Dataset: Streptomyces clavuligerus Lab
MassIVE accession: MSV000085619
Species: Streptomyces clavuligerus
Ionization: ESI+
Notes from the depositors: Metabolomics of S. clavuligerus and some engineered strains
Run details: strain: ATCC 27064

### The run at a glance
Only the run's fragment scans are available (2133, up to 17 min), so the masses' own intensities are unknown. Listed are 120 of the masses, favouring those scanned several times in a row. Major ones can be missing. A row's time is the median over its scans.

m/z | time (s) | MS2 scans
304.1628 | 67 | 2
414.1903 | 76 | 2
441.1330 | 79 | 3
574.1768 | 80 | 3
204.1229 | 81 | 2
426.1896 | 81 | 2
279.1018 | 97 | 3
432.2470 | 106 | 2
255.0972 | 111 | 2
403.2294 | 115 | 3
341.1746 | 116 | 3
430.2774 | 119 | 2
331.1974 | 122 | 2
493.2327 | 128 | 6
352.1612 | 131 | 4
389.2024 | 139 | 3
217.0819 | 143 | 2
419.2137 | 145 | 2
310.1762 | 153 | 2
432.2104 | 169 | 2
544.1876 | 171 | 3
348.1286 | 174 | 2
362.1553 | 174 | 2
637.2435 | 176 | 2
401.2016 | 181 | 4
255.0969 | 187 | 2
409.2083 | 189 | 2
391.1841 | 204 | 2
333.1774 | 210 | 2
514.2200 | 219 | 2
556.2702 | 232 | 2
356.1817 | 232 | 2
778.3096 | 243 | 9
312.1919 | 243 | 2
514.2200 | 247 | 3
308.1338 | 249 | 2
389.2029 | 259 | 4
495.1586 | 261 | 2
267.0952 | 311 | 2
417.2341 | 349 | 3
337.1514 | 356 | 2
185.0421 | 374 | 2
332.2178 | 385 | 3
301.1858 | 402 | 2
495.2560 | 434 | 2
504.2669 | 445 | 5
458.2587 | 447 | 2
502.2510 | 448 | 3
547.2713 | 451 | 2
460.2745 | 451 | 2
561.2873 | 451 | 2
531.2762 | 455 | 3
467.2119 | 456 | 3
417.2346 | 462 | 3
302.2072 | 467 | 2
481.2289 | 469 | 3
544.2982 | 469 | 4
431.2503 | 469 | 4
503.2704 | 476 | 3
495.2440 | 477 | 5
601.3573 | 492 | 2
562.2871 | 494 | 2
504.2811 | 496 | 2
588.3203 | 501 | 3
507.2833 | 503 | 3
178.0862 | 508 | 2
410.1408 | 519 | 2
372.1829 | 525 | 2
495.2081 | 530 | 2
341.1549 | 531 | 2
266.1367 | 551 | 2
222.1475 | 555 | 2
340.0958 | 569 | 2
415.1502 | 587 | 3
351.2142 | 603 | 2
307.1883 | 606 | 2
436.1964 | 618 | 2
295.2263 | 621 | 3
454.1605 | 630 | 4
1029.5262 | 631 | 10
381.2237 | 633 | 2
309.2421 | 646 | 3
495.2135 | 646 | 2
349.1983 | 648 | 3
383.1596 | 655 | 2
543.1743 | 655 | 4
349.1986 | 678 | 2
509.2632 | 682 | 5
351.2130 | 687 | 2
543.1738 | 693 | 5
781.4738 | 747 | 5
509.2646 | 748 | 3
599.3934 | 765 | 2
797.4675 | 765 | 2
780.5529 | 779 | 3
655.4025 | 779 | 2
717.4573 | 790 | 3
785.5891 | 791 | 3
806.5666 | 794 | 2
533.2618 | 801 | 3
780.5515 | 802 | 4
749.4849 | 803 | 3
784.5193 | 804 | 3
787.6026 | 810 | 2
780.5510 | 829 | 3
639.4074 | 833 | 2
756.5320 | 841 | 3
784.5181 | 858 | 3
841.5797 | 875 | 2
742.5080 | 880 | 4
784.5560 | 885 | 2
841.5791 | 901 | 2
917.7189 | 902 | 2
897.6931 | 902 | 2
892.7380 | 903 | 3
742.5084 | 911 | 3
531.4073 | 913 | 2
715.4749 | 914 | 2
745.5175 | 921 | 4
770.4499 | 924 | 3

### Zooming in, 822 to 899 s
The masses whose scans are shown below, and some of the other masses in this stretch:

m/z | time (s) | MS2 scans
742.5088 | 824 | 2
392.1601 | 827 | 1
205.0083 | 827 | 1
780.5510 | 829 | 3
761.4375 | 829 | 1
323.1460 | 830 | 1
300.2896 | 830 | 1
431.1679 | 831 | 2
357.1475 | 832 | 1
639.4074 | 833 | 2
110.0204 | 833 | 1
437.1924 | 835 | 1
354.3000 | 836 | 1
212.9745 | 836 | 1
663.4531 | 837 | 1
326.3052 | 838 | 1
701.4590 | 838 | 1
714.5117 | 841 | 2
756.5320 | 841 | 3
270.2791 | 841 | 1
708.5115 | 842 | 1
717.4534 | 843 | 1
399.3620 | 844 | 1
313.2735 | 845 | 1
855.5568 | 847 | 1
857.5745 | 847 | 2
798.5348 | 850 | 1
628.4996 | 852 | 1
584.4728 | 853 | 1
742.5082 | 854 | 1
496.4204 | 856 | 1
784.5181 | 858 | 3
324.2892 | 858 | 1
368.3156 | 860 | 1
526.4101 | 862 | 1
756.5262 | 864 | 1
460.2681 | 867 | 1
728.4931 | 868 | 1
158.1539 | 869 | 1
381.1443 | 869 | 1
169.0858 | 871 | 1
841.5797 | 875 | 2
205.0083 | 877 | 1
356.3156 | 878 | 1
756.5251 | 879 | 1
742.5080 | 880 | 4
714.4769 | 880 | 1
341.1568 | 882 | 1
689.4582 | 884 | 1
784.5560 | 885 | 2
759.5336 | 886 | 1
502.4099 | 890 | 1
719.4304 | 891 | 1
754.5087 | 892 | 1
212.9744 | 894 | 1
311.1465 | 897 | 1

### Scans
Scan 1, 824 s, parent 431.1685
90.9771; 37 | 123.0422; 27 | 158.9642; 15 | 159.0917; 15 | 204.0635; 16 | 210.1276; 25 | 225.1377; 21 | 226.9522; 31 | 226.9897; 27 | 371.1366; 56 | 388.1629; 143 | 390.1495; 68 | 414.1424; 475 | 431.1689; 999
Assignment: Losses from the precursor: NH3 to 414.1424, HNCO to 388.1629. Candidate ion formulas, none certain: C22H24N4NaO4+, score 0.31.

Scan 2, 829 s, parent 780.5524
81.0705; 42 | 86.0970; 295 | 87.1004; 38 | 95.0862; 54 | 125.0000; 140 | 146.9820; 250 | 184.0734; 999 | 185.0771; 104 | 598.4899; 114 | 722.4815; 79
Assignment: Tentatively the lipid PC 36:5 (C44H78NO8P, [M+H]+). Estimated probability 0.66.
Fragment ions: 81.0705 = C6H9+; 86.0970 = C5H12N+; 95.0862 = C7H11+; 125.0000 = C2H6O4P+; 184.0734 = C5H15NO4P+

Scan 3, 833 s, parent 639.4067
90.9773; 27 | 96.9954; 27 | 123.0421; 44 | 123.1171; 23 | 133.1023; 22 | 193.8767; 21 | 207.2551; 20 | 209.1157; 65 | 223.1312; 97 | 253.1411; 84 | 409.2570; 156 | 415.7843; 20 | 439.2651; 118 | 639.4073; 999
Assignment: Low-mass fragments fit 123.1171 C9H15+.

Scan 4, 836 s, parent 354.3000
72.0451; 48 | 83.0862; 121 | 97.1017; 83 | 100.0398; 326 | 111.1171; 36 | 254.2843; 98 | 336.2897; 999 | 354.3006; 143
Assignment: Ion C21H40NO3+, likely [M+H]+ of C21H39NO3; structure open. Estimated probability 0.80.
Chance of each structure for C21H39NO3 [M+H]+: CCCCCCCCC=CCCCCCCCNC(=O)CCC(=O)O (in silico): 20%; other: 80%
Fragment ions: 72.0451 = C3H6NO+; 83.0862 = C6H11+; 97.1017 = C7H13+; 100.0398 = C4H6NO2+; 254.2843 = C17H36N+ (C4H4O3 lost); 336.2897 = C21H38NO2+ (H2O lost); 354.3006 = C21H40NO3+ precursor

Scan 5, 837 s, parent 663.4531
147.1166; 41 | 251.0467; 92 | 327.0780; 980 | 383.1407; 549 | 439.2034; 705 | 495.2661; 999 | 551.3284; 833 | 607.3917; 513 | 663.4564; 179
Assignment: Losses from the precursor: C4H8 to 607.3917. Candidate ion formulas, none certain: C42H64O4P+, score 0.71. The first would be C42H63O4P as [M+H]+. Under C42H64O4P+: fragment formulas: 607.3917 C38H56O4P+, 551.3284 C34H48O4P+, 495.2661 C30H40O4P+, 439.2034 C26H32O4P+, 383.1407 C22H24O4P+, 327.0780 C18H16O4P+, 251.0467 C12H12O4P+, 147.1166 C11H15+.

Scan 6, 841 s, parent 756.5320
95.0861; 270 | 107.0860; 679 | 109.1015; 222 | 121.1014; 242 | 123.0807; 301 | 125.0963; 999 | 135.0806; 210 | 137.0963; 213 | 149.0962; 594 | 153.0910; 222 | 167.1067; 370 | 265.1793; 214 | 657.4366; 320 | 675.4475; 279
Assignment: Low-mass fragments fit 149.0962 C10H13O+, 137.0963 C9H13O+, 135.0806 C9H11O+, 125.0963 C8H13O+, 123.0807 C8H11O+, 121.1014 C9H13+, 109.1015 C8H13+, 107.0860 C8H11+, 95.0861 C7H11+.

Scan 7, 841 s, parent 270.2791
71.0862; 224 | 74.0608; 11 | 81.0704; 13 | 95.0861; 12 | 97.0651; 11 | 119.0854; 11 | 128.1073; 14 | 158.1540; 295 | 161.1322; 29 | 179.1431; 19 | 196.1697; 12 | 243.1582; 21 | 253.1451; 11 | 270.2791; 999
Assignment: Ion C17H36NO+, likely [M+H]+ of C17H35NO; structure open. Estimated probability 0.92.
Fragment ions: 71.0862 = C5H11+ (C12H25NO lost); 81.0704 = C6H9+; 95.0861 = C7H11+; 128.1073 = C7H14NO+ (C10H22 lost); 158.1540 = C9H20NO+ (C8H16 lost); 270.2791 = C17H36NO+ precursor

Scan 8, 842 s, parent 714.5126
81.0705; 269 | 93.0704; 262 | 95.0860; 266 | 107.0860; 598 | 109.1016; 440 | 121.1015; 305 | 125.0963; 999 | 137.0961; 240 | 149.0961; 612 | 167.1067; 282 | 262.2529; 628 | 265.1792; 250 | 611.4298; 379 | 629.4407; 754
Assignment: Ion formula C39H72NO10+; adduct and structure open. This scan alone may not settle the call. Estimated probability 0.95.
Fragment ions: 81.0705 = C6H9+; 93.0704 = C7H9+; 95.0860 = C7H11+; 107.0860 = C8H11+; 109.1016 = C8H13+; 121.1015 = C9H13+; 125.0963 = C8H13O+; 137.0961 = C9H13O+; 149.0961 = C10H13O+; 167.1067 = C10H15O2+; 262.2529 = C18H32N+; 629.4407 = C38H61O7+

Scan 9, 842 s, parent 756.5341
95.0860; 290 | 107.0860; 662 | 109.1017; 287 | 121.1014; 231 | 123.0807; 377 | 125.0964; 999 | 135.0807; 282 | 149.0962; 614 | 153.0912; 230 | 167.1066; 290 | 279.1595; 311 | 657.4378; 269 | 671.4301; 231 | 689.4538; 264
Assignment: Low-mass fragments fit 149.0962 C10H13O+, 135.0807 C9H11O+, 125.0964 C8H13O+, 123.0807 C8H11O+, 121.1014 C9H13+, 109.1017 C8H13+, 107.0860 C8H11+, 95.0860 C7H11+. Candidate ion formulas, none certain: C52H70NO3+, score 0.22.

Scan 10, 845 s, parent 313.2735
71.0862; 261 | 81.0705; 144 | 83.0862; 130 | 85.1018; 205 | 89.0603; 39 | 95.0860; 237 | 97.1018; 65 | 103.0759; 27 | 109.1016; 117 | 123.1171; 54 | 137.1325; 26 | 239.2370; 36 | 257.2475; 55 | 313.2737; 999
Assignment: Ion formula C19H37O3+; adduct and structure open. Estimated probability 1.00.
Fragment ions: 71.0862 = C5H11+; 81.0705 = C6H9+; 83.0862 = C6H11+; 85.1018 = C6H13+; 95.0860 = C7H11+; 97.1018 = C7H13+; 103.0759 = C5H11O2+; 109.1016 = C8H13+; 123.1171 = C9H15+ (C10H22O3 lost); 137.1325 = C10H17+ (C9H20O3 lost); 239.2370 = C16H31O+ (C3H6O2 lost); 257.2475 = C16H33O2+ (C3H4O lost); 313.2737 = C19H37O3+ precursor

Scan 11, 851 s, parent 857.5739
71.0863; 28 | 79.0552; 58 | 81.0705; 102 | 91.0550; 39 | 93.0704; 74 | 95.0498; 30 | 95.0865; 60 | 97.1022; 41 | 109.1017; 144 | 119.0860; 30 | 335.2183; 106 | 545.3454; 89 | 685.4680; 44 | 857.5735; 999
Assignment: Low-mass fragments fit 119.0860 C9H11+, 109.1017 C8H13+, 95.0498 C6H7O+, 93.0704 C7H9+, 81.0705 C6H9+.

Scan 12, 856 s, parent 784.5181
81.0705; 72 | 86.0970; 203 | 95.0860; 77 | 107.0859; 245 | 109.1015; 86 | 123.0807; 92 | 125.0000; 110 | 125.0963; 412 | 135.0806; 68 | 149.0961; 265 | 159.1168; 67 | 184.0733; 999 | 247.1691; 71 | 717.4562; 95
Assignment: Low-mass fragments fit 159.1168 C12H15+, 149.0961 C10H13O+, 135.0806 C9H11O+, 125.0963 C8H13O+, 123.0807 C8H11O+, 109.1015 C8H13+, 107.0859 C8H11+, 95.0860 C7H11+, 86.0970 C5H12N+, 81.0705 C6H9+.

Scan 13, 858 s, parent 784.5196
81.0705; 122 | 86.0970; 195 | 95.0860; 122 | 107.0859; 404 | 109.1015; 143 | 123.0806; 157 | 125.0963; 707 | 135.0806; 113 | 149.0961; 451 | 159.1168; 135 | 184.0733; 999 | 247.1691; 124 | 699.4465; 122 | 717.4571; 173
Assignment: Low-mass fragments fit 159.1168 C12H15+, 149.0961 C10H13O+, 135.0806 C9H11O+, 125.0963 C8H13O+, 123.0806 C8H11O+, 109.1015 C8H13+, 107.0859 C8H11+, 95.0860 C7H11+, 86.0970 C5H12N+, 81.0705 C6H9+.

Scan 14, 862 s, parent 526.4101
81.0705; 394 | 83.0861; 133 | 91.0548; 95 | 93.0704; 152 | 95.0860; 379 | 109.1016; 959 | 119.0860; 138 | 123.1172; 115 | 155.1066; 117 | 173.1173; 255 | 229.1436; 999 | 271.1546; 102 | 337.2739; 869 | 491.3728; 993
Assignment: Ion formula C30H56NO6+; adduct and structure open. Estimated probability 1.00.
Fragment ions: 81.0705 = C6H9+; 83.0861 = C6H11+; 91.0548 = C7H7+; 93.0704 = C7H9+; 95.0860 = C7H11+; 109.1016 = C8H13+; 119.0860 = C9H11+; 123.1172 = C9H15+; 155.1066 = C9H15O2+; 173.1173 = C9H17O3+; 229.1436 = C12H21O4+; 271.1546 = C14H23O5+; 337.2739 = C21H37O3+ (C9H19NO3 lost); 491.3728 = C30H51O5+ (H2O + NH3 lost)

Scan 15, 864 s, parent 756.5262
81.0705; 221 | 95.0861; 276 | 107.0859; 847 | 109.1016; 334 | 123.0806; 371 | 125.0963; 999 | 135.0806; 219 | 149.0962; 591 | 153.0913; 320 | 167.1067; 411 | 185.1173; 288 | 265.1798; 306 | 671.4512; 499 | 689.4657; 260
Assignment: Ion C41H74NO11+, likely [M+NH4]+ of C41H70O11; structure open. Estimated probability 0.99.
Chance of each structure for C41H70O11 [M+NH4]+: COC1CC(CC2CCC(C)C(C(C)C(=O)O)O2)OC2(OC(C)(C3CCC(C)(C4OC(C5OC(CO)(OC)C(C)CC5C)CC4C)O3)CC2C)C1C: 8%; COCC1(O)OC(C2CC(C)C(C3(C)CCC(C4(C)CC(C)C5(OC(CC6CCC(C)C(C(C)C(=O)O)O6)CC(OC)C5C)O4)O3)O2)C(C)CC1C: 4%; COC(=O)C(C)C1OC(CC2CC(OC)C(C)C3(O2)OC(C)(C2CCC(C)(C4OC(C5OC(O)(CO)C(C)CC5C)CC4C)O2)CC3C)CCC1C (in silico): 4%; COC1CC(CC(O)CCC(C)C=C(C)C(=O)O)OC2(OC(C)(C3CCC(C)(C4OC(C5OC(OC)(OC)C(C)CC5C)CC4C)O3)CC2C)C1C: 4%; other: 80%
Fragment ions: 81.0705 = C6H9+; 95.0861 = C7H11+; 107.0859 = C8H11+; 109.1016 = C8H13+; 123.0806 = C8H11O+; 125.0963 = C8H13O+; 135.0806 = C9H11O+; 149.0962 = C10H13O+; 153.0913 = C9H13O2+; 167.1067 = C10H15O2+; 185.1173 = C10H17O3+; 265.1798 = C16H25O3+; 671.4512 = C40H63O8+; 689.4657 = C40H65O9+

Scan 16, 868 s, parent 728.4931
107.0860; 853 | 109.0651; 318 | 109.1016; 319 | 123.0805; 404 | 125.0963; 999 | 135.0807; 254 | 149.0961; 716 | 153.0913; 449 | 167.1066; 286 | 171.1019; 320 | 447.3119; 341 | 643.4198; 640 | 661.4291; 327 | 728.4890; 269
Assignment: Ion C39H70NO11+, likely [M+NH4]+ of C39H66O11; structure open. Estimated probability 0.99.
Chance of each structure for C39H66O11 [M+NH4]+: O-Demethylabierixin, CC(=CC(C)C(=O)O)CCC(O)CC1CC(O)C(C)C2(O1)OC(C)(C1CCC(C)(C3OC(C4OC(O)(CO)C(C)CC4C)CC3C)O1)CC2C: 5%; C=CCOC(=O)C(C)C(OC)C(C)C1OC2(CCC(C)(C3CCC(CC)(C4OC(C5OC(O)(CO)C(C)CC5C)CC4C)O3)O2)CC(O)C1C: 4%; CC1CC(C)C(O)(CO)OC1C1CC(C)C(C2(C)CCC(C3(C)CC(C)C4(OC(CC5CCC(C)C(C(C)C(=O)O)O5)CC(O)C4C)O3)O2)O1 (in silico): 3%; other: 88%
Fragment ions: 107.0860 = C8H11+; 109.0651 = C7H9O+; 109.1016 = C8H13+; 123.0805 = C8H11O+; 125.0963 = C8H13O+; 135.0807 = C9H11O+; 149.0961 = C10H13O+; 153.0913 = C9H13O2+; 167.1066 = C10H15O2+; 171.1019 = C9H15O3+; 447.3119 = C27H43O5+; 643.4198 = C38H59O8+; 728.4890 = C39H70NO11+ precursor

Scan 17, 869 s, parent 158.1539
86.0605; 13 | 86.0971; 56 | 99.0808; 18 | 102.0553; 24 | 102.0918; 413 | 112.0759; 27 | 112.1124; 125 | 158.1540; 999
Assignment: Ion C9H20NO+, likely [M+H]+ of C9H19NO; structure open. Estimated probability 0.94.
Chance of each structure for C9H19NO [M+H]+: N,N-dibutylformamide, CCCCN(C=O)CCCC: 6%; N-(2-methylpropyl)pentanamide, CCCCC(=O)NCC(C)C: 4%; other: 90%
Fragment ions: 86.0971 = C5H12N+ (C4H8O lost); 99.0808 = C6H11O+ (C3H9N lost); 102.0918 = C5H12NO+ (C4H8 lost); 112.1124 = C7H14N+ (C2H6O lost); 158.1540 = C9H20NO+ precursor

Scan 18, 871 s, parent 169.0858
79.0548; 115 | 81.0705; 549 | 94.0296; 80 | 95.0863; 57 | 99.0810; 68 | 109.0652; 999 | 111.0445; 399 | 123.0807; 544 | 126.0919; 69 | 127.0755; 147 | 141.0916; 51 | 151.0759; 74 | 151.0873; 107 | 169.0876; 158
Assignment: Ion C9H13O3+, likely [M+H]+ of C9H12O3; structure open. Estimated probability 0.94.
Chance of each structure for C9H12O3 [M+H]+: 3-methyl-2-(3-oxobutyl)-2H-furan-5-one, CC(=O)CCC1OC(=O)C=C1C: 40%; 3,5-dimethyl-5-(2-oxopropyl)furan-2-one, CC(=O)CC1(C)C=C(C)C(=O)O1: 10%; CC(=O)CCC1=C(C)COC1=O (in silico): 5%; other: 45%
Fragment ions: 79.0548 = C6H7+ (C3H6O3 lost); 81.0705 = C6H9+ (C3H4O3 lost); 95.0863 = C7H11+ (C2H2O3 lost); 99.0810 = C6H11O+ (C3H2O2 lost); 109.0652 = C7H9O+ (C2H4O2 lost); 111.0445 = C6H7O2+ (C3H6O lost); 123.0807 = C8H11O+ (CH2O2 lost); 127.0755 = C7H11O2+ (C2H2O lost); 141.0916 = C8H13O2+ (CO lost); 151.0759 = C9H11O2+ (H2O lost); 169.0876 = C9H13O3+ precursor

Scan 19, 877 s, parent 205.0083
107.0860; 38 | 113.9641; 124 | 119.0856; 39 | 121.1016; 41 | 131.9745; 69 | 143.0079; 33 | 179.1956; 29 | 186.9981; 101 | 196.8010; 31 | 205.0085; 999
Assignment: Losses from the precursor: H2O to 186.9981.

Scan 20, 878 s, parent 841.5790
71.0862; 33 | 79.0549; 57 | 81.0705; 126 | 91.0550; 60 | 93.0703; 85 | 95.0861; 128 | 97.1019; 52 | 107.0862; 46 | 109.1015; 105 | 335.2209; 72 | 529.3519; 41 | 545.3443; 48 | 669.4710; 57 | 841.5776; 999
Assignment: Best ion formula, uncertain: C48H82NaO10+. Estimated probability 0.56.
Fragment ions: 71.0862 = C5H11+; 79.0549 = C6H7+; 81.0705 = C6H9+; 91.0550 = C7H7+; 93.0703 = C7H9+; 95.0861 = C7H11+; 97.1019 = C7H13+; 107.0862 = C8H11+; 109.1015 = C8H13+; 335.2209 = C18H32NaO4+; 669.4710 = C39H66NaO7+ (C9H16O3 lost); 841.5776 = C48H82NaO10+ precursor

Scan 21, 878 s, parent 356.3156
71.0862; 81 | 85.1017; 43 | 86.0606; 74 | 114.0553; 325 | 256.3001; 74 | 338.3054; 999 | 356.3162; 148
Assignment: Tentatively 4-[hexadecyl(methyl)amino]-4-oxobutanoic acid, CCCCCCCCCCCCCCCCN(C)C(=O)CCC(=O)O or a related isomer (C21H41NO3, [M+H]+). Estimated probability 0.68.
Fragment ions: 71.0862 = C5H11+; 85.1017 = C6H13+; 86.0606 = C4H8NO+; 114.0553 = C5H8NO2+; 256.3001 = C17H38N+ (C4H4O3 lost); 338.3054 = C21H40NO2+ (H2O lost); 356.3162 = C21H42NO3+ precursor

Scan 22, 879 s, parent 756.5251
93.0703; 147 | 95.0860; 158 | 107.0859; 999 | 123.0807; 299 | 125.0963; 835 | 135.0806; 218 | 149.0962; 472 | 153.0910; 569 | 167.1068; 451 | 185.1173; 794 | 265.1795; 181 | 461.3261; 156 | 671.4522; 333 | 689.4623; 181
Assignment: Tentatively COCC1(O)OC(C2CC(C)C(C3(C)CCC(C4(C)CC(C)C5(OC(CC6CCC(C)C(C(C)C(=O)O)O6)CC(OC)C5C)O4)O3)O2)C(C)CC1C or a related isomer (C41H70O11, [M+NH4]+). Estimated probability 0.52.
Fragment ions: 93.0703 = C7H9+; 95.0860 = C7H11+; 107.0859 = C8H11+; 123.0807 = C8H11O+; 125.0963 = C8H13O+; 135.0806 = C9H11O+; 149.0962 = C10H13O+; 153.0910 = C9H13O2+; 167.1068 = C10H15O2+; 185.1173 = C10H17O3+; 265.1795 = C16H25O3+; 461.3261 = C28H45O5+; 671.4522 = C40H63O8+; 689.4623 = C40H65O9+

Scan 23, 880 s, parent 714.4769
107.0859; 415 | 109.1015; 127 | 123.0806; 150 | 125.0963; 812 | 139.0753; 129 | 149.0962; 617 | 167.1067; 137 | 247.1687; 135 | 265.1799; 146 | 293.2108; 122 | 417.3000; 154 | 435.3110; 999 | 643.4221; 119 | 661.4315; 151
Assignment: Ion C38H68NO11+, likely [M+NH4]+ of C38H64O11; structure open. Estimated probability 1.00.
Fragment ions: 107.0859 = C8H11+; 109.1015 = C8H13+; 123.0806 = C8H11O+; 125.0963 = C8H13O+; 139.0753 = C8H11O2+; 149.0962 = C10H13O+; 167.1067 = C10H15O2+; 265.1799 = C16H25O3+; 293.2108 = C18H29O3+; 417.3000 = C26H41O4+; 435.3110 = C26H43O5+; 643.4221 = C38H59O8+; 661.4315 = C38H61O9+ (2 H2O + NH3 lost)

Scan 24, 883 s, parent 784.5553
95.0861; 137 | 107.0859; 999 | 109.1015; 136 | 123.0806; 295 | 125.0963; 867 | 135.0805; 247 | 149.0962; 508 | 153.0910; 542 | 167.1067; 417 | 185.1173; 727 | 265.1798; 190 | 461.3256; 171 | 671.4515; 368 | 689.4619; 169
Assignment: Ion C43H78NO11+, likely [M+NH4]+ of C43H74O11; structure open. Estimated probability 0.94.
Fragment ions: 95.0861 = C7H11+; 107.0859 = C8H11+; 109.1015 = C8H13+; 123.0806 = C8H11O+; 125.0963 = C8H13O+; 135.0805 = C9H11O+; 149.0962 = C10H13O+; 153.0910 = C9H13O2+; 167.1067 = C10H15O2+; 185.1173 = C10H17O3+; 265.1798 = C16H25O3+; 671.4515 = C40H63O8+; 689.4619 = C40H65O9+

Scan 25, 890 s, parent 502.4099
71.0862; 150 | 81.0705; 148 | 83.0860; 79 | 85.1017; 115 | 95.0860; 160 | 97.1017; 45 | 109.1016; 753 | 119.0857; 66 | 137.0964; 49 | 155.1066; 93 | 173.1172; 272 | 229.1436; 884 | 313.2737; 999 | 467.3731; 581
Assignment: Best ion formula, uncertain: C28H56NO6+.
Fragment ions: 71.0862 = C5H11+; 81.0705 = C6H9+; 83.0860 = C6H11+; 85.1017 = C6H13+; 95.0860 = C7H11+; 97.1017 = C7H13+; 109.1016 = C8H13+; 119.0857 = C9H11+; 137.0964 = C9H13O+; 155.1066 = C9H15O2+; 173.1172 = C9H17O3+; 229.1436 = C12H21O4+; 313.2737 = C19H37O3+ (C9H19NO3 lost); 467.3731 = C28H51O5+ (H2O + NH3 lost)

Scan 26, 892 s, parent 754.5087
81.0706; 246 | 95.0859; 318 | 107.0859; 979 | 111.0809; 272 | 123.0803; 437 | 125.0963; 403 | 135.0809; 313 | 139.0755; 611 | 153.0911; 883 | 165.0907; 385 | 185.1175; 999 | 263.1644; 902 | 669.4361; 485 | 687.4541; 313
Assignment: Ion C41H72NO11+, likely [M+NH4]+ of C41H68O11; structure open. Estimated probability 0.96.
Fragment ions: 81.0706 = C6H9+; 95.0859 = C7H11+; 107.0859 = C8H11+; 111.0809 = C7H11O+; 123.0803 = C8H11O+; 125.0963 = C8H13O+; 135.0809 = C9H11O+; 139.0755 = C8H11O2+; 153.0911 = C9H13O2+; 165.0907 = C10H13O2+; 185.1175 = C10H17O3+; 263.1644 = C16H23O3+; 669.4361 = C40H61O8+

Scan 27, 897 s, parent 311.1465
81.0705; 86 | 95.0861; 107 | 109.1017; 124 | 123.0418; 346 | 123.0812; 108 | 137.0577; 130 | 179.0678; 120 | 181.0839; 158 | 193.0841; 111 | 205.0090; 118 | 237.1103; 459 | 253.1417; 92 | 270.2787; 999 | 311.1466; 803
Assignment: Best ion formula, uncertain: C14H24NaO6+. The call may need more than this one scan. Estimated probability 0.76.
Fragment ions: 81.0705 = C6H9+; 95.0861 = C7H11+; 109.1017 = C8H13+; 123.0418 = C5H8NaO2+ (C9H16O4 lost); 123.0812 = C8H11O+ (C6H13NaO5 lost); 137.0577 = C6H10NaO2+ (C8H14O4 lost); 179.0678 = C8H12NaO3+ (C6H12O3 lost); 181.0839 = C8H14NaO3+ (C6H10O3 lost); 193.0841 = C9H14NaO3+ (C5H10O3 lost); 237.1103 = C11H18NaO4+ (C3H6O2 lost); 253.1417 = C12H22NaO4+ (C2H2O2 lost); 311.1466 = C14H24NaO6+ precursor

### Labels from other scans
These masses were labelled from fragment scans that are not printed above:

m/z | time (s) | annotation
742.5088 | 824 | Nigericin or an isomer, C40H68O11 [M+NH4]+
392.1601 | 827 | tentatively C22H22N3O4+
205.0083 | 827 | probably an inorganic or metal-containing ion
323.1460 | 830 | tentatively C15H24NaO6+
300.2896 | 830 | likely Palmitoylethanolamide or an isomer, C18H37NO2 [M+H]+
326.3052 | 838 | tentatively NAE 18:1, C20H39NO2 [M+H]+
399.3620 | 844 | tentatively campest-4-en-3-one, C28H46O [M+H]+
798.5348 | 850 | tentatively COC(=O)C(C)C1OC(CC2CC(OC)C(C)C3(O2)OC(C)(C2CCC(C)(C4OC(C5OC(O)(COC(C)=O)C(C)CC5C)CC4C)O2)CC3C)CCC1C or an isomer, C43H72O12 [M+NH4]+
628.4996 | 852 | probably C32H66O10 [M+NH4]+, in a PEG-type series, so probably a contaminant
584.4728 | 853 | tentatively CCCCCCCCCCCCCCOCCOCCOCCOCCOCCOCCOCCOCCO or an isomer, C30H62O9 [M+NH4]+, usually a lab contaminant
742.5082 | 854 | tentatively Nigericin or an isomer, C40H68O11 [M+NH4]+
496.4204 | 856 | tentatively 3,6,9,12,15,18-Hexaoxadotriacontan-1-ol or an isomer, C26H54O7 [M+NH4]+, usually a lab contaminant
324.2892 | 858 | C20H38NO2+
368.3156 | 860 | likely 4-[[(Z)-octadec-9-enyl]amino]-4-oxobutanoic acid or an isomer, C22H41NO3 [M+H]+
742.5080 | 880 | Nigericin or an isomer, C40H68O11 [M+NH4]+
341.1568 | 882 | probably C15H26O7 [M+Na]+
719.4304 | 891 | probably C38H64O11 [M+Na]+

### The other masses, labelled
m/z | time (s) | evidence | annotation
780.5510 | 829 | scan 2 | tentatively PC 36:5, C44H78NO8P [M+H]+
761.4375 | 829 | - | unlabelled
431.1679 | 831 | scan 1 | unlabelled
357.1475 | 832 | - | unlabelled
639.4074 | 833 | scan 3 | unlabelled
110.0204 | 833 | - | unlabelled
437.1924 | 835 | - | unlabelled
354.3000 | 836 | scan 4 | probably C21H39NO3 [M+H]+
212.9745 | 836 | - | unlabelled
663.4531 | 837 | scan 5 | unlabelled
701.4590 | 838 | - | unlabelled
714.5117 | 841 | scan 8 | probably C39H72NO10+
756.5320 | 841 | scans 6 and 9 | unlabelled
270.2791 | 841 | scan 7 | probably C17H35NO [M+H]+
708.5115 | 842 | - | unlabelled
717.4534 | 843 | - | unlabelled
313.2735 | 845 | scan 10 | C19H37O3+
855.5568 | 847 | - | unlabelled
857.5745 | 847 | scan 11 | unlabelled
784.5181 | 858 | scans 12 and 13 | unlabelled
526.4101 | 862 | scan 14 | C30H56NO6+
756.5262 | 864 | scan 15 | probably C41H70O11 [M+NH4]+
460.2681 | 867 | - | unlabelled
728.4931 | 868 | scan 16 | probably C39H66O11 [M+NH4]+
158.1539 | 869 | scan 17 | probably C9H19NO [M+H]+
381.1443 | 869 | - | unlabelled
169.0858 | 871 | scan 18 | probably C9H12O3 [M+H]+
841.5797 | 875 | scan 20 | tentatively C48H82NaO10+
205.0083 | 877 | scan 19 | unlabelled
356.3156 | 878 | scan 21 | tentatively 4-[hexadecyl(methyl)amino]-4-oxobutanoic acid or an isomer, C21H41NO3 [M+H]+
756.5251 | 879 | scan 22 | tentatively COCC1(O)OC(C2CC(C)C(C3(C)CCC(C4(C)CC(C)C5(OC(CC6CCC(C)C(C(C)C(=O)O)O6)CC(OC)C5C)O4)O3)O2)C(C)CC1C or an isomer, C41H70O11 [M+NH4]+
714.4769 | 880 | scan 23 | probably C38H64O11 [M+NH4]+
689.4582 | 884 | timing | probably [M+H-2H2O]+ of the molecule that gives 742.5080 (Nigericin or an isomer)
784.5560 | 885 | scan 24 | probably C43H74O11 [M+NH4]+
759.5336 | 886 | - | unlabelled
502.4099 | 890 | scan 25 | tentatively C28H56NO6+
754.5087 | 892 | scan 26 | probably C41H68O11 [M+NH4]+
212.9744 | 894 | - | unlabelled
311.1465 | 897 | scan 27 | tentatively C14H24NaO6+

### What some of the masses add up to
- At 880 s, 2 masses probably come from one molecule, Nigericin or an isomer (C40H68O11): 742.5080 [M+NH4]+ and 689.4582 [M+H-2H2O]+.